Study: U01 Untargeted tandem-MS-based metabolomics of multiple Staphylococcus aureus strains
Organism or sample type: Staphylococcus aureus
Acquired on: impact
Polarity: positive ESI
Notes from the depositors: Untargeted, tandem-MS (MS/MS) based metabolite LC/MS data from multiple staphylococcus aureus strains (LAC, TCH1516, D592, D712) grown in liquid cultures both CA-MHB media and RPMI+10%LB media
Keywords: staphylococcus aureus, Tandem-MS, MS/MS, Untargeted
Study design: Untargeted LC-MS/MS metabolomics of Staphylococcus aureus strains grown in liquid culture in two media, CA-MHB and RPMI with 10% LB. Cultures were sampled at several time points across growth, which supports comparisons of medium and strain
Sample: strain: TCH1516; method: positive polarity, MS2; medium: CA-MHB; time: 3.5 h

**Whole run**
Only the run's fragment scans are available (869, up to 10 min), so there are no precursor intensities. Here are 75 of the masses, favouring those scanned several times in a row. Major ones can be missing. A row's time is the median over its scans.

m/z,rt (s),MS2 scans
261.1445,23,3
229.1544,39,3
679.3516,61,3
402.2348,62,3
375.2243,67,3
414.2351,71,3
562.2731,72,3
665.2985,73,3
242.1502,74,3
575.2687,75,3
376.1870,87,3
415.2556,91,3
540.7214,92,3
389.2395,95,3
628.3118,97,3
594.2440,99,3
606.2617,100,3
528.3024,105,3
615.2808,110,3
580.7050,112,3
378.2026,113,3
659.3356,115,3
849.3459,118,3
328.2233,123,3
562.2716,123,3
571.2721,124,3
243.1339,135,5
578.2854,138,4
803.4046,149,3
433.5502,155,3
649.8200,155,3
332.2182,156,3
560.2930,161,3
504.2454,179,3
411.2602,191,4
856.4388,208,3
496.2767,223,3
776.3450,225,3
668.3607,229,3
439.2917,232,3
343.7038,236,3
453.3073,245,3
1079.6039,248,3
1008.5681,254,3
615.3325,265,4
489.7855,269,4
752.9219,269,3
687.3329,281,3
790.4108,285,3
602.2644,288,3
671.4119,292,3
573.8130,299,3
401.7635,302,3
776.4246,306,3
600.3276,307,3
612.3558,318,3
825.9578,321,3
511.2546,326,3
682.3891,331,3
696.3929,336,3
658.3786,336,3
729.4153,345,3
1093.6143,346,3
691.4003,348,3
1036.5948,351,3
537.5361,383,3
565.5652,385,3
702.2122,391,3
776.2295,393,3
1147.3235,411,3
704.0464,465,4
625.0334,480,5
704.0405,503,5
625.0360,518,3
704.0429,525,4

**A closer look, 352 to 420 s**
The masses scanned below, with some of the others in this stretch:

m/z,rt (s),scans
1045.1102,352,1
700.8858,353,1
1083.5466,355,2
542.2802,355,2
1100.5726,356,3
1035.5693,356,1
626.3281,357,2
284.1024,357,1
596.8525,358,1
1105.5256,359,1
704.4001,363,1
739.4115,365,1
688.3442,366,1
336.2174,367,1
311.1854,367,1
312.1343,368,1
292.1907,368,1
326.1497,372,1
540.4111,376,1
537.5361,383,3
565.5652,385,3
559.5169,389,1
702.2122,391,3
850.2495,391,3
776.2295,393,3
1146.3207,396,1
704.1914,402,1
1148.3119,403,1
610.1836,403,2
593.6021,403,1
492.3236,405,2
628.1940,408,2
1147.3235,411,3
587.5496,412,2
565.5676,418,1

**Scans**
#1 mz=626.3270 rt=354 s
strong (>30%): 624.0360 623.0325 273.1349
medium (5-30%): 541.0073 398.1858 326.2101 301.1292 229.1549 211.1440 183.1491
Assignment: Fragment formulas: 211.1440 C11H19N2O2+, 183.1491 C10H19N2O+. Likely formula C31H43N7O7 ([M+H]+, ion C31H44N7O7+). Confidence 0.93.

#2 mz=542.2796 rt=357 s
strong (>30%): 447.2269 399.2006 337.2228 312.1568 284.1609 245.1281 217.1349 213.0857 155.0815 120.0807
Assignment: Low-mass fragments fit 120.0807 C8H10N+. Often a marker: 120.0807 (phenylalanine immonium); isomers are possible.

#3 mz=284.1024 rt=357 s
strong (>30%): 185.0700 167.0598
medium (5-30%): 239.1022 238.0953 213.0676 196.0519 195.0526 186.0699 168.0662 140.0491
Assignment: [M+H]+ of C15H13N3O3; best candidate, uncertain: 2-(9H-pyrido[3,4-b]indole-3-carbonylamino)propanoic acid, CC(NC(=O)c1cc2c(cn1)[nH]c1ccccc12)C(=O)O. Confidence 0.51. Likely class: Indoles and derivatives.
Candidates for C15H13N3O3 [M+H]+, with the chance of each: 2-(9H-pyrido[3,4-b]indole-3-carbonylamino)propanoic acid, CC(NC(=O)c1cc2c(cn1)[nH]c1ccccc12)C(=O)O: 51%; CC(NC(=O)c1nccc2c1[nH]c1ccccc12)C(=O)O (in silico): 8%; none of these: 41%

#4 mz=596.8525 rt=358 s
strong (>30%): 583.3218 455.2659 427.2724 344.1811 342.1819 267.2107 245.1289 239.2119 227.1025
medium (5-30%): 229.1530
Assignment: No annotation.

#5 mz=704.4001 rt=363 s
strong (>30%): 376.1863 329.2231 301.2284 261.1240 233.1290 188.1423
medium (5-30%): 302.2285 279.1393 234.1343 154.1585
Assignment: Likely formula C39H53N5O7 ([M+H]+, ion C39H54N5O7+). Confidence 0.82. Likely class: Carboxylic acids and derivatives.

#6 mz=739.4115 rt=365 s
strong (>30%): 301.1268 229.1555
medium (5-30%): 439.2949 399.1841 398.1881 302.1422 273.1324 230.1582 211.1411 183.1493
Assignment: Best ion formula, uncertain: C37H55N8O8+. Confidence 0.66.

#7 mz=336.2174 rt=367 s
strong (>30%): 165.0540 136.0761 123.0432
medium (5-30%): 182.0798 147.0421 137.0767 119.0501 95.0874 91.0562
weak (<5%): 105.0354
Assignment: Neutral formula C19H29NO4 ([M+H]+); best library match C10:0 N-Acyl Tyrosine, SMILES CCCCCCCCCC(=O)NC(Cc1ccc(O)cc1)C(=O)O.

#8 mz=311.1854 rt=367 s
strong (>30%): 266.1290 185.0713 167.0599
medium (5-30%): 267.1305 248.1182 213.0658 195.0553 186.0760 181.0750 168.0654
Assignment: Tentative formulas, best first: C18H23N4O+, score 0.81. The first would be C18H22N4O as [M+H]+.

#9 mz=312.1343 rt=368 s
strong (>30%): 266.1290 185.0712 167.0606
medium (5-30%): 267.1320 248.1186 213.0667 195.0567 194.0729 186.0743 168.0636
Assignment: [M+H]+ of C17H17N3O3; best candidate, uncertain: CC(C)C(NC(=O)c1cc2c(cn1)[nH]c1ccccc12)C(=O)O. Confidence 0.58.
Candidates for C17H17N3O3 [M+H]+, with the chance of each: CC(C)C(NC(=O)c1cc2c(cn1)[nH]c1ccccc12)C(=O)O: 58%; CC(C)C(NC(=O)c1nccc2c1[nH]c1ccccc12)C(=O)O (in silico): 5%; none of these: 37%

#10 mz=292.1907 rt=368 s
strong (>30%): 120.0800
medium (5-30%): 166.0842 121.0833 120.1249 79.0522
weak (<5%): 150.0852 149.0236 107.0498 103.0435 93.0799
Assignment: Peaks explained: 166.0842 C9H12NO2+, 120.0800 C8H10N+. [M+H]+ of C17H25NO3; best candidate, uncertain: Phe-C8:0, CCCCCCCC(=O)NC(Cc1ccccc1)C(=O)O. Confidence 0.59. Likely class: Carboxylic acids and derivatives.
Candidates for C17H25NO3 [M+H]+, with the chance of each: Phe-C8:0, CCCCCCCC(=O)NC(Cc1ccccc1)C(=O)O: 59%; none of these: 41%

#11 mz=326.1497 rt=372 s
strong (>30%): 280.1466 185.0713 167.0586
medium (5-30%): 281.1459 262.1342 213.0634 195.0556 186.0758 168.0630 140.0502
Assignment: Peaks explained: 185.0713 C11H9N2O+, 167.0586 C11H7N2+. Likely formula C18H19N3O3 ([M+H]+, ion C18H20N3O3+). Confidence 0.96.
Candidates for C18H19N3O3 [M+H]+, with the chance of each: CCC(C)C(NC(=O)c1cc2c(cn1)[nH]c1ccccc12)C(=O)O: 12%; CCC(C)C(NC(=O)c1nccc2c1[nH]c1ccccc12)C(=O)O (in silico): 9%; CC(C)CC(NC(=O)c1cc2c(cn1)[nH]c1ccccc12)C(=O)O: 5%; none of these: 74%

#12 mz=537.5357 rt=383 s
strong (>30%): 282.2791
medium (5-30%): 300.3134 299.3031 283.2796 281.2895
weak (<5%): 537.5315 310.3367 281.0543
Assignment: [M+H]+ of C34H68N2O2; a weak lead is N-[2-(hexadecanoylamino)ethyl]hexadecanamide, CCCCCCCCCCCCCCCC(=O)NCCNC(=O)CCCCCCCCCCCCCCC or something close to it. Confidence 0.59. Likely class: Fatty Acyls. A better scan would help confirm this.

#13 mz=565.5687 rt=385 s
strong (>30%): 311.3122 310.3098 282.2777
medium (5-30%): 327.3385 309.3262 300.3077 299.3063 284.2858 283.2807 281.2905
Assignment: Fragments: 310.3098 C20H40NO+, 299.3063 C18H39N2O+, 282.2777 C18H36NO+. [M+H]+ of C36H72N2O2; probably N-[2-(hexadecanoylamino)ethyl]octadecanamide, CCCCCCCCCCCCCCCCCC(=O)NCCNC(=O)CCCCCCCCCCCCCCC or a near isomer. Confidence 0.72.

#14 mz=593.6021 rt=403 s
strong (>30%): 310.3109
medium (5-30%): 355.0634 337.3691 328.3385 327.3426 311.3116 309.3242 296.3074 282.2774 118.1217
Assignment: [M+H]+ of C38H76N2O2; a weak lead is CCCCCCCCCCCCCCCCCC(=O)NCCNC(=O)CCCCCCCCCCCCCCCCC or something close to it. A better scan would help confirm this. Confidence 0.57.

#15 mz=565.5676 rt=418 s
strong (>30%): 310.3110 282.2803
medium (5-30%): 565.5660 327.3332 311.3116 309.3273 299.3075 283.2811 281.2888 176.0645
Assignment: Composition C36H73N2O2+; not identified further. A better scan would help confirm this.

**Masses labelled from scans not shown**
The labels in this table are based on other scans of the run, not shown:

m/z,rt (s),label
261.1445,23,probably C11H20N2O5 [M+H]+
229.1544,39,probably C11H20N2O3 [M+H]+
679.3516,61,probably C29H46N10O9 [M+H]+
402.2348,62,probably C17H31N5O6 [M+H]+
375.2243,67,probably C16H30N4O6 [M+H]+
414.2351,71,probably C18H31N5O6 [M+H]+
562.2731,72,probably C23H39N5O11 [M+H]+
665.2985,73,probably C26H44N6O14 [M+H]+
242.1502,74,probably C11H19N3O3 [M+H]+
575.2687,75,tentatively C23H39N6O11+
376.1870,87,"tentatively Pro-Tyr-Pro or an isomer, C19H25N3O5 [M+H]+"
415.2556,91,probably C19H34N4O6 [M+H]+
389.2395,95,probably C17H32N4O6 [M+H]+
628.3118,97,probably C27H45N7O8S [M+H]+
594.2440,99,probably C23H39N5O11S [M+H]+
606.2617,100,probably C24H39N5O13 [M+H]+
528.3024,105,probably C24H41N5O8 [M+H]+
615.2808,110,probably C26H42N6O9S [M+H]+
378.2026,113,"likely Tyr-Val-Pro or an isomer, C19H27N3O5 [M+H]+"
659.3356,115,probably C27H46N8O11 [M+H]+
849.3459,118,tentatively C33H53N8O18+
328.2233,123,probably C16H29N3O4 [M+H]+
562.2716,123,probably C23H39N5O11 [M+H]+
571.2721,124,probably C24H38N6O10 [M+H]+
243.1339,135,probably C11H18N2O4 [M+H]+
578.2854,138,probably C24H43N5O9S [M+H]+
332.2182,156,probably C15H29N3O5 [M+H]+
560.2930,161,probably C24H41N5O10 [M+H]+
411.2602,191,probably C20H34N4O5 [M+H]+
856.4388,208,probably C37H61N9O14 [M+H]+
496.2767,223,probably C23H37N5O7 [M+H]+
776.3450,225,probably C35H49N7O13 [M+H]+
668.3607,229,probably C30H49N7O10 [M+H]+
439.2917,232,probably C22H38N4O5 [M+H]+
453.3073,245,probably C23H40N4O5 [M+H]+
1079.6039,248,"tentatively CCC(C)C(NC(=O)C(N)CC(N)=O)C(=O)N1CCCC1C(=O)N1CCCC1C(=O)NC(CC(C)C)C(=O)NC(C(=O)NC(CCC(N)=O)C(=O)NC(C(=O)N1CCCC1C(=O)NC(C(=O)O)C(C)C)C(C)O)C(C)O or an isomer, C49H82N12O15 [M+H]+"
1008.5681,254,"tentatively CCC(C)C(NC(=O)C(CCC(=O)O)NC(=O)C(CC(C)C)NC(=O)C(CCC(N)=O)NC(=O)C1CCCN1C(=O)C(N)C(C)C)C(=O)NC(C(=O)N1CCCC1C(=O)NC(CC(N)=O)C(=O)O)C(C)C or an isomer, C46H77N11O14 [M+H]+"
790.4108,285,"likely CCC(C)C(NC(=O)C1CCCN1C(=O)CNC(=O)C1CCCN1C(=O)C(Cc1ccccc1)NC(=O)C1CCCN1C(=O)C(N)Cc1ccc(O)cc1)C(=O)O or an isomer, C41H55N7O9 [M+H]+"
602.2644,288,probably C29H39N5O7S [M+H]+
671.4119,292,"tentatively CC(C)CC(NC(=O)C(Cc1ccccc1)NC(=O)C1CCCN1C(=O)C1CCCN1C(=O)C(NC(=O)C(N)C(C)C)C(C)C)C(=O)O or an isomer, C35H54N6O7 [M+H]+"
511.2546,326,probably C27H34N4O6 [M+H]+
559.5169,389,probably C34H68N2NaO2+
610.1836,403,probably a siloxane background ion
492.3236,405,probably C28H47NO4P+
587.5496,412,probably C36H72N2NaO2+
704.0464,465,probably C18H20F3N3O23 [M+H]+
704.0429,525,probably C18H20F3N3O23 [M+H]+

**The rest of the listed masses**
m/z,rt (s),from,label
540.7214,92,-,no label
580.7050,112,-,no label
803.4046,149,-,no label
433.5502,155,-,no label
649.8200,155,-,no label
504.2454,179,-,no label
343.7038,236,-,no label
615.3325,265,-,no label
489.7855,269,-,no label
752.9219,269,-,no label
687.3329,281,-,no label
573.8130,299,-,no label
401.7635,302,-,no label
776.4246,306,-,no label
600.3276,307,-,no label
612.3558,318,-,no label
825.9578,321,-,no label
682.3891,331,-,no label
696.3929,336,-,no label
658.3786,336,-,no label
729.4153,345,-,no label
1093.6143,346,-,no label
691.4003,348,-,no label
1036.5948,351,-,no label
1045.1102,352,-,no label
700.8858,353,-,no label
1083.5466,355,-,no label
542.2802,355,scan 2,no label
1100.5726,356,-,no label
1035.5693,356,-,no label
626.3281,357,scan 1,probably C31H43N7O7 [M+H]+
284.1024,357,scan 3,"tentatively 2-(9H-pyrido[3,4-b]indole-3-carbonylamino)propanoic acid, C15H13N3O3 [M+H]+"
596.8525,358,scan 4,no label
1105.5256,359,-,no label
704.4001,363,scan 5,probably C39H53N5O7 [M+H]+
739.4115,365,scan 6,tentatively C37H55N8O8+
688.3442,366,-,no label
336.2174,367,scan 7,"putatively C10:0 N-Acyl Tyrosine, C19H29NO4 [M+H]+"
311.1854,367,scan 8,no label
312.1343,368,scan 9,"tentatively CC(C)C(NC(=O)c1cc2c(cn1)[nH]c1ccccc12)C(=O)O, C17H17N3O3 [M+H]+"
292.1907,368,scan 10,"tentatively Phe-C8:0, C17H25NO3 [M+H]+"
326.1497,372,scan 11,probably C18H19N3O3 [M+H]+
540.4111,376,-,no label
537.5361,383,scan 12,"tentatively N-[2-(hexadecanoylamino)ethyl]hexadecanamide or an isomer, C34H68N2O2 [M+H]+, usually a lab contaminant"
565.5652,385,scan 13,"likely N-[2-(hexadecanoylamino)ethyl]octadecanamide or an isomer, C36H72N2O2 [M+H]+, usually a lab contaminant"
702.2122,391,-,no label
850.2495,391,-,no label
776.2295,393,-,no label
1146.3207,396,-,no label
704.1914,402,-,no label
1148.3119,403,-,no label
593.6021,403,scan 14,"tentatively CCCCCCCCCCCCCCCCCC(=O)NCCNC(=O)CCCCCCCCCCCCCCCCC or an isomer, C38H76N2O2 [M+H]+, usually a lab contaminant"
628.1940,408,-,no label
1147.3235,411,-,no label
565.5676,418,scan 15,probably C36H73N2O2+
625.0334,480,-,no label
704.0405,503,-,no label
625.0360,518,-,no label